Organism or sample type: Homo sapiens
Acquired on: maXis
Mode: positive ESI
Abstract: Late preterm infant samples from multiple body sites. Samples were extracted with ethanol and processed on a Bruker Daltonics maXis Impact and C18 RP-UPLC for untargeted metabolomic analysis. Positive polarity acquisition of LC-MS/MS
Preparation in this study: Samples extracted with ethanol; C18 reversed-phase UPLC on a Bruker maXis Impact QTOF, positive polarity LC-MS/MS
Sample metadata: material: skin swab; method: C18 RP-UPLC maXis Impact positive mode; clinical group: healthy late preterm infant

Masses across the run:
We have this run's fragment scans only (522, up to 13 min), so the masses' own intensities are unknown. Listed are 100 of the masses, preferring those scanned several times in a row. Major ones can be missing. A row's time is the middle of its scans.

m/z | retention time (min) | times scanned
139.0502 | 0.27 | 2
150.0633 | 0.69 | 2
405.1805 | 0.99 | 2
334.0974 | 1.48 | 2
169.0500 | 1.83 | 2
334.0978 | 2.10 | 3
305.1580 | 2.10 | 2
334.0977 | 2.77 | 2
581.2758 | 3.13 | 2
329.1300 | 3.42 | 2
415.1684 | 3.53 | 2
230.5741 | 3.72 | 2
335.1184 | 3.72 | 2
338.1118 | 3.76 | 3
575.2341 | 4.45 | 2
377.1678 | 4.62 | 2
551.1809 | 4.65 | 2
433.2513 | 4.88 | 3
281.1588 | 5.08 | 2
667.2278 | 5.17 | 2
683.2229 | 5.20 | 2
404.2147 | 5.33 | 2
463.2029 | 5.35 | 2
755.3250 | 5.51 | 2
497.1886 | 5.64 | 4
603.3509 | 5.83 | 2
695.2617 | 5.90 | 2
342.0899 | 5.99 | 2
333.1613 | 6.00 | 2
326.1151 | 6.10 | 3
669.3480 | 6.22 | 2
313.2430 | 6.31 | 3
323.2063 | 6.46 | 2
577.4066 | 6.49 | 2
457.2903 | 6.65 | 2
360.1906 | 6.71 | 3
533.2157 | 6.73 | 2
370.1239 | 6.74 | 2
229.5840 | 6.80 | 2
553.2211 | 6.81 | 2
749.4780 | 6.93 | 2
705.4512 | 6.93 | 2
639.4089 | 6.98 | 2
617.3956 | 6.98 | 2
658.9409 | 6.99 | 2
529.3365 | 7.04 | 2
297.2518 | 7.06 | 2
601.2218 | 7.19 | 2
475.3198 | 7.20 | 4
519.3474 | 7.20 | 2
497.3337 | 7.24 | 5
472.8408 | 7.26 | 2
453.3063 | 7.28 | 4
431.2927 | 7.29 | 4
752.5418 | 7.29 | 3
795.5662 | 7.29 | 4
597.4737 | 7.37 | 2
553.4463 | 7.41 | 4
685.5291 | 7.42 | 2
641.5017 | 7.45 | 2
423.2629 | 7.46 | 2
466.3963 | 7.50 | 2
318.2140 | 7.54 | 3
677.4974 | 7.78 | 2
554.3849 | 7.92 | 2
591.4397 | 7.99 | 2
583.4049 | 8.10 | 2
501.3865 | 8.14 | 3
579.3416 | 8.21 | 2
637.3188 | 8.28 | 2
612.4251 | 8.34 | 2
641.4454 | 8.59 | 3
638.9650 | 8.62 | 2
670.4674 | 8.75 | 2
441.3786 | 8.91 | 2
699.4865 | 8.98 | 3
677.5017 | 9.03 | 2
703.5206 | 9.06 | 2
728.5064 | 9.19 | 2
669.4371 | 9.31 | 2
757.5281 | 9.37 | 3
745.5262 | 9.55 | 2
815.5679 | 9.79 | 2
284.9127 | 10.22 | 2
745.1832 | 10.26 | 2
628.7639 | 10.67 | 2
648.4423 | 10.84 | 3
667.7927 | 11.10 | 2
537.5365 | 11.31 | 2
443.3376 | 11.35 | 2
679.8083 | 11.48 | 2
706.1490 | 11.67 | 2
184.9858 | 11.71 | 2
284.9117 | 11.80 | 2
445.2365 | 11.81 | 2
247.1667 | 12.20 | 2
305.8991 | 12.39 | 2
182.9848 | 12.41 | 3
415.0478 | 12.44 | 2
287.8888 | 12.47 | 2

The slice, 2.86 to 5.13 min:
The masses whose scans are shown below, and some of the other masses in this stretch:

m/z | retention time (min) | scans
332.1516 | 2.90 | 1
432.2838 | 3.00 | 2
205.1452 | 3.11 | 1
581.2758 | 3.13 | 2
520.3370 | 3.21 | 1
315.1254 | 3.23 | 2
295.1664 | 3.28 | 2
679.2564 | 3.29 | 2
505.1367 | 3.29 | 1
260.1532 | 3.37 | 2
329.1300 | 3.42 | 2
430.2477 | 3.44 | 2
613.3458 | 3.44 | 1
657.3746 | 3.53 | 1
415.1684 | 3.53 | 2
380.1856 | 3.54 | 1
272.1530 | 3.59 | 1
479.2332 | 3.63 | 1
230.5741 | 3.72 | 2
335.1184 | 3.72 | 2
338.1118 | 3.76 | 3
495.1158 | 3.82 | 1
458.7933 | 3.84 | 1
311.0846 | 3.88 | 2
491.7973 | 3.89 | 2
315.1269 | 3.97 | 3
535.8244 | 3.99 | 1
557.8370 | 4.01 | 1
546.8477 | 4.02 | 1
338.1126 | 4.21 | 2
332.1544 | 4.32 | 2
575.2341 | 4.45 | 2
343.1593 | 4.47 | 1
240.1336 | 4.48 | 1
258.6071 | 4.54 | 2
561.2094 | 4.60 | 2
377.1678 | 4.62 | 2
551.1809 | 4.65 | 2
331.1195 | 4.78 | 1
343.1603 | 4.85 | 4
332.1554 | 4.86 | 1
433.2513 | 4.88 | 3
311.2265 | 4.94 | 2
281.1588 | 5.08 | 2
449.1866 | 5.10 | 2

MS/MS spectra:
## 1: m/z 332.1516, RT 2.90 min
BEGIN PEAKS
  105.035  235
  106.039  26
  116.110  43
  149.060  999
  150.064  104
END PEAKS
Best structure, with high confidence: Diethylene glycol dibenzoate, O=C(OCCOCCOC(=O)c1ccccc1)c1ccccc1 (C18H18O5, [M+NH4]+). Likely class: Benzene and substituted derivatives.
Peaks:
  105.035 C7H5O+ benzoyl
  149.060 C9H9O2+ (*CCOC(=O)c1ccccc1)
Possible structures for C18H18O5 [M+NH4]+ (probability):
  Diethylene glycol dibenzoate, O=C(OCCOCCOC(=O)c1ccccc1)c1ccccc1 0.97
  none of these 0.03

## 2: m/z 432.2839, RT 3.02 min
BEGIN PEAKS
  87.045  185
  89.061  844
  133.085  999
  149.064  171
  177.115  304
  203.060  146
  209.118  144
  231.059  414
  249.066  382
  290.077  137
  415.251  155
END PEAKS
Ion formula C18H42NO10+; adduct and structure open. Likely class: Organooxygen compounds.
Peaks:
  87.045 C4H7O2+
  89.061 C4H9O2+
  133.085 C6H13O3+
  209.118 C12H17O3+
  415.251 C18H39O10+ (loss of NH3)

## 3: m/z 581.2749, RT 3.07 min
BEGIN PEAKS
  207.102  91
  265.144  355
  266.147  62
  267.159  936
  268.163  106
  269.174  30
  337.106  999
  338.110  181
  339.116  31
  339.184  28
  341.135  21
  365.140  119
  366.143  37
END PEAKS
Likely formula C31H42O9 ([M+Na]+, ion C31H42NaO9+).
Peaks:
  207.102 C12H15O3+

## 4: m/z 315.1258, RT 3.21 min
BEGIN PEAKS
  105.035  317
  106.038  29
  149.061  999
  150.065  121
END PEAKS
Likely Diethylene glycol dibenzoate, O=C(OCCOCCOC(=O)c1ccccc1)c1ccccc1 or a close isomer (C18H18O5, [M+H]+).
Peaks:
  105.035 C7H5O+
  149.061 C9H9O2+ (loss of C9H10O3)
Possible structures for C18H18O5 [M+H]+ (probability):
  Diethylene glycol dibenzoate, O=C(OCCOCCOC(=O)c1ccccc1)c1ccccc1 0.48
  none of these 0.52

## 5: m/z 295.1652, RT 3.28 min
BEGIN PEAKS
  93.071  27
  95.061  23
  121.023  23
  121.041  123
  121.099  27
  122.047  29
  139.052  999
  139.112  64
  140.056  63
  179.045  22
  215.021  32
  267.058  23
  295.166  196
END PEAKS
Likely formula C15H22N2O4 ([M+H]+, ion C15H23N2O4+). A better scan would help confirm this.
Peaks:
  121.041 C6H5N2O+ (loss of C9H18O3)
  139.052 C6H7N2O2+ (loss of C9H16O2)
  139.112 C9H15O+ (loss of C6H8N2O3)
  295.166 precursor

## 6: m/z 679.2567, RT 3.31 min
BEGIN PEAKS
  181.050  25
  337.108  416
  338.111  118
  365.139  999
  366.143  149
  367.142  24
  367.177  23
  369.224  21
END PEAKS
Tentative composition C38H40NaO10+. This ion alone may not settle the call.

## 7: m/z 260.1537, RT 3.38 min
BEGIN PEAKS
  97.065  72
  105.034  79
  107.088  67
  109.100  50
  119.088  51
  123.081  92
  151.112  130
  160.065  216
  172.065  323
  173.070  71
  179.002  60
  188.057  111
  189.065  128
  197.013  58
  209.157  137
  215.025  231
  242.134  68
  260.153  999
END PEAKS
[M+H]+ of C13H17N5O; best candidate, uncertain: 1,N6-Hydroxy-epoxyoctenal-adenine, CCCCCC(O)c1cnc2c3[nH]cnc3ncn12. Likely class: Imidazopyrimidines.
Peaks:
  97.065 C6H9O+ (loss of C7H9N5)
  105.034 C7H5O+ (loss of C6H13N5)
  109.100 C8H13+ (loss of C5H5N5O)
  123.081 C8H11O+ (loss of C5H7N5)
  151.112 C10H15O+ (loss of C3H3N5)
  188.057 C8H6N5O+ (loss of C5H12)
  260.153 precursor
Possible structures for C13H17N5O [M+H]+ (probability):
  1,N6-Hydroxy-epoxyoctenal-adenine, CCCCCC(O)c1cnc2c3[nH]cnc3ncn12 0.67
  none of these 0.33

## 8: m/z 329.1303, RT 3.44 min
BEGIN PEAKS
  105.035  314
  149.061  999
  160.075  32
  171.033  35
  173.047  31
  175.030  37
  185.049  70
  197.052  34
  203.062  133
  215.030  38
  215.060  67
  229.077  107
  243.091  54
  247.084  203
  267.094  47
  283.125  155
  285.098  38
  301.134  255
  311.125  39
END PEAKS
Candidate ion formulas, none certain: C18H21N2O2S+ 0.29. Losses from the precursor: CO to 301.134, CH2O2 to 283.125.

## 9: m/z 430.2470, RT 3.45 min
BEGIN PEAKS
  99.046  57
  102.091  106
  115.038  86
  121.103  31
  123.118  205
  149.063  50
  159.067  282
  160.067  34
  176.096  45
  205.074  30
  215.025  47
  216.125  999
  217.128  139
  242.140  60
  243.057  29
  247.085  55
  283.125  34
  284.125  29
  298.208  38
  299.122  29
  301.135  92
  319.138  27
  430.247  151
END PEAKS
[M+H]+ of C21H35NO8, probably COC(=O)CCC(=O)OCCN1C(C)(C)CC(OC(=O)CCC(=O)OC)CC1(C)C.
Peaks:
  99.046 C5H7O2+
  102.091 C5H12NO+
  115.038 C5H7O3+ (*C(=O)CCC(=O)OC)
  123.118 C9H15+
  159.067 C7H11O4+ (*CCOC(=O)CCC(=O)OC)
  216.125 C10H18NO4+
  242.140 C12H20NO4+ (loss of C9H16O4)
  430.247 precursor
Possible structures for C21H35NO8 [M+H]+ (probability):
  COC(=O)CCC(=O)OCCN1C(C)(C)CC(OC(=O)CCC(=O)OC)CC1(C)C 0.77
  none of these 0.23

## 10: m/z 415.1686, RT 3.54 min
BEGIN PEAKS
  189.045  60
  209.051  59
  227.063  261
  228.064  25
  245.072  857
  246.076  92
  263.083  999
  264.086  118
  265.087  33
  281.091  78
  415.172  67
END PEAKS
Candidate ion formulas, none certain: C22H27N2O4S+ 0.39.

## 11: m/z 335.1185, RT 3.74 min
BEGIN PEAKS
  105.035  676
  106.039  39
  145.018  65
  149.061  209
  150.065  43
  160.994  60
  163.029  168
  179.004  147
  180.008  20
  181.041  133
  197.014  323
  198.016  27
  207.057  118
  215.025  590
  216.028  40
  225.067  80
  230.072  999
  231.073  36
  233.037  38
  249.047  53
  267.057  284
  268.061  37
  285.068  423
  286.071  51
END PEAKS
Candidate ion formulas, none certain: C15H19N4O3S+ 0.39. Losses from the precursor: C5H8 to 267.057.

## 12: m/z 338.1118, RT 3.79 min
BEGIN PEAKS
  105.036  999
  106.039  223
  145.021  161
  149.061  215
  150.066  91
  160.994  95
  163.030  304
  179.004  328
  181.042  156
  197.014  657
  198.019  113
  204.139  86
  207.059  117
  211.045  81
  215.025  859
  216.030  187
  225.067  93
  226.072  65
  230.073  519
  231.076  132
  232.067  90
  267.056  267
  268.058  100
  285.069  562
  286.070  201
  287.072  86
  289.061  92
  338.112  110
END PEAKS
Tentative composition C18H18NaO5+. What was isolated is the M+1 isotope of that ion.

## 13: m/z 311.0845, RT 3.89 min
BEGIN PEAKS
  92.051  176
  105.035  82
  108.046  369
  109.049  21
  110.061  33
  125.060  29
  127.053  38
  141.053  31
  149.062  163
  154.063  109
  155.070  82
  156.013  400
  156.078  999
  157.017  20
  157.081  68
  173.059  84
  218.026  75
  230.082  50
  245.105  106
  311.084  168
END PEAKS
[M+H]+ of C12H14N4O4S; best candidate, uncertain: Sulfadimethoxine, COc1cc(NS(=O)(=O)c2ccc(N)cc2)nc(OC)n1. A better scan would help confirm this.
Peaks:
  108.046 C6H6NO+
  155.070 C8H11O3+ (loss of C4H4N4OS)
  156.013 C6H6NO2S+ (loss of C6H9N3O2)
  245.105 C12H13N4O2+ (loss of H2O2S)
  311.084 precursor
Possible structures for C12H14N4O4S [M+H]+ (probability):
  Sulfadimethoxine, COc1cc(NS(=O)(=O)c2ccc(N)cc2)nc(OC)n1 0.54
  sulphamoprine, COc1cc(OC)nc(NS(=O)(=O)c2ccc(N)cc2)n1 0.06
  Sulfadoxine, COc1ncnc(NS(=O)(=O)c2ccc(N)cc2)c1OC 0.03
  none of these 0.37

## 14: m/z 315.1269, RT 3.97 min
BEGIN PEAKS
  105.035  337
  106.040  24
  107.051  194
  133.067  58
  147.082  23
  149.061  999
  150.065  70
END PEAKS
Best structure, with high confidence: Diethylene glycol dibenzoate, O=C(OCCOCCOC(=O)c1ccccc1)c1ccccc1 (C18H18O5, [M+H]+). Likely class: Benzene and substituted derivatives.
Peaks:
  105.035 C7H5O+ benzoyl
  107.051 C7H7O+ (*C(=O)c1ccccc1)
  149.061 C9H9O2+ (*CCOC(=O)c1ccccc1)
Possible structures for C18H18O5 [M+H]+ (probability):
  Diethylene glycol dibenzoate, O=C(OCCOCCOC(=O)c1ccccc1)c1ccccc1 0.91
  none of these 0.09

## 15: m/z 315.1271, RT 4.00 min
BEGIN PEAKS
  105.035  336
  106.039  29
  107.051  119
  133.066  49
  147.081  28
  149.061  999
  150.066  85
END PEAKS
Likely Diethylene glycol dibenzoate, O=C(OCCOCCOC(=O)c1ccccc1)c1ccccc1 or a close isomer (C18H18O5, [M+H]+).
Peaks:
  105.035 C7H5O+
  107.051 C7H7O+
  133.066 C9H9O+ (loss of C9H10O4)
  149.061 C9H9O2+ (loss of C9H10O3)
Possible structures for C18H18O5 [M+H]+ (probability):
  Diethylene glycol dibenzoate, O=C(OCCOCCOC(=O)c1ccccc1)c1ccccc1 0.48
  none of these 0.52

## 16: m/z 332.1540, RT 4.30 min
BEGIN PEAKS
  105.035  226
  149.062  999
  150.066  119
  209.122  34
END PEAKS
Candidate ion formulas, none certain: C15H26NO5S+ 0.32.

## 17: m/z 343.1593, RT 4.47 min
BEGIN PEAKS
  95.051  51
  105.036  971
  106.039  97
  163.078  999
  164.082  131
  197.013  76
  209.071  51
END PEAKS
Tentative composition C18H20FN4O2+. A better scan would help confirm this.
Peaks:
  105.036 C4H6FO2+

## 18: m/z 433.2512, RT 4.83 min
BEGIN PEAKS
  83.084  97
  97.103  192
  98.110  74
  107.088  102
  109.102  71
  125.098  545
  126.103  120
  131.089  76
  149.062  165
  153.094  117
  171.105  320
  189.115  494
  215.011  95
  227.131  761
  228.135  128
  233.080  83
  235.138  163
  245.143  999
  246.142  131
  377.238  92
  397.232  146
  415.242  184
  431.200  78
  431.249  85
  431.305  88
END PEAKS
Losses from the precursor: H2O to 415.242, 2 H2O to 397.232. Fragments with one fitting formula: 97.103 C7H13+.

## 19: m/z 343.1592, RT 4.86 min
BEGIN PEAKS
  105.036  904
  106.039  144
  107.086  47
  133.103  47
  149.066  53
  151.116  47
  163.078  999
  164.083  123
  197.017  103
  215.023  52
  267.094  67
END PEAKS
Tentative composition C20H24ClN2O+. A better scan would help confirm this. Some main peaks are unassigned, so the spectrum may be mixed.

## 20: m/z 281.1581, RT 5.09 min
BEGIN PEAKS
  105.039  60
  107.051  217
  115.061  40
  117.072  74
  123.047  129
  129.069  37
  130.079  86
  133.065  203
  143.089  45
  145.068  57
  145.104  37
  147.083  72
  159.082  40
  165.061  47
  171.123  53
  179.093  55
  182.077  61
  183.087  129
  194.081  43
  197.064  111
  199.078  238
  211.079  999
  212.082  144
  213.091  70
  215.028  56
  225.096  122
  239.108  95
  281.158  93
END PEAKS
Candidate ion formulas, none certain: C16H25O2S+ 0.57. If C16H25O2S+: peaks explained: 239.108 C13H19O2S+, 225.096 C12H17O2S+, 211.079 C11H15O2S+, 199.078 C10H15O2S+, 197.064 C10H13O2S+, 159.082 C11H11O+, 145.068 C7H13OS+, 143.089 C8H15S+, 133.065 C9H9O+, 123.047 C4H11O2S+, 107.051 C7H7O+, 105.039 C4H9OS+. Losses from the precursor: C4H8 to 225.096.

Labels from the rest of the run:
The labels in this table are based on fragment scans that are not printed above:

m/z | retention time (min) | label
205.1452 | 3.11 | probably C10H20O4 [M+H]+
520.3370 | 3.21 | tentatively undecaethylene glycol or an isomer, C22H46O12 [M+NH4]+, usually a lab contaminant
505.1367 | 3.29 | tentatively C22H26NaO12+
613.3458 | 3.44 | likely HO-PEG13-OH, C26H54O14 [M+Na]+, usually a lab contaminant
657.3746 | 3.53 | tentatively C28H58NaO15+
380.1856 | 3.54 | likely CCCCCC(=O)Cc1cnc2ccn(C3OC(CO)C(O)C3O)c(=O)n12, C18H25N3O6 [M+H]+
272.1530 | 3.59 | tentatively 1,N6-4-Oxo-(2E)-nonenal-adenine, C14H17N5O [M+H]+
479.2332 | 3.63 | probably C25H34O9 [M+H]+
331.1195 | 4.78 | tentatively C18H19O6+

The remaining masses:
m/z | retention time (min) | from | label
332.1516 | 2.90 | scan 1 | Diethylene glycol dibenzoate, C18H18O5 [M+NH4]+, usually a lab contaminant
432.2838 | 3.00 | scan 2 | C18H42NO10+
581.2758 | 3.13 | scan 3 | probably C31H42O9 [M+Na]+
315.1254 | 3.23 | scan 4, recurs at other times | likely Diethylene glycol dibenzoate or an isomer, C18H18O5 [M+H]+, usually a lab contaminant (perhaps background, or a peak's tail)
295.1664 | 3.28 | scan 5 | probably C15H22N2O4 [M+H]+
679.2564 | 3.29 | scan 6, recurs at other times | tentatively C38H40NaO10+ (perhaps background, or a peak's tail)
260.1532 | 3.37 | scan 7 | tentatively 1,N6-Hydroxy-epoxyoctenal-adenine, C13H17N5O [M+H]+
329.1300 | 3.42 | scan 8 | unlabelled
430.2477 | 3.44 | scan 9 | likely COC(=O)CCC(=O)OCCN1C(C)(C)CC(OC(=O)CCC(=O)OC)CC1(C)C, C21H35NO8 [M+H]+, usually a lab contaminant
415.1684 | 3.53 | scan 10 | unlabelled
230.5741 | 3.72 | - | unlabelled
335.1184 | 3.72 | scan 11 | unlabelled
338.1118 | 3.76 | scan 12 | perhaps an isotope peak of C18H18NaO5+
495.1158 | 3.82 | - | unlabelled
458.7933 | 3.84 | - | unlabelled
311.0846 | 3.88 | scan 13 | tentatively Sulfadimethoxine, C12H14N4O4S [M+H]+, often an added standard
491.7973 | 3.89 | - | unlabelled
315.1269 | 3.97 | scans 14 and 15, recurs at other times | Diethylene glycol dibenzoate, C18H18O5 [M+H]+, usually a lab contaminant (perhaps background, or a peak's tail)
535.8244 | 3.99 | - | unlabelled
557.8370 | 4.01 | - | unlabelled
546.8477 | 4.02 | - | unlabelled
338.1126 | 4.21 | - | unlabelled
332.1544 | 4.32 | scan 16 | unlabelled
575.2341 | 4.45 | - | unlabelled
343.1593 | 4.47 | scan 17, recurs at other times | tentatively C18H20FN4O2+ (perhaps background, or a peak's tail)
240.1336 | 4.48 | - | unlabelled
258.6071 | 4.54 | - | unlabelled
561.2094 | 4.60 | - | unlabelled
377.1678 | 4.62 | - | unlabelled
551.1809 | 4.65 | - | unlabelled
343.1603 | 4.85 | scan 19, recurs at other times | tentatively C20H24ClN2O+ (the spectrum may be mixed) (perhaps background, or a peak's tail)
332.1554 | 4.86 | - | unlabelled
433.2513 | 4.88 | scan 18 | unlabelled
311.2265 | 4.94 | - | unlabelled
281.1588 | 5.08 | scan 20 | unlabelled
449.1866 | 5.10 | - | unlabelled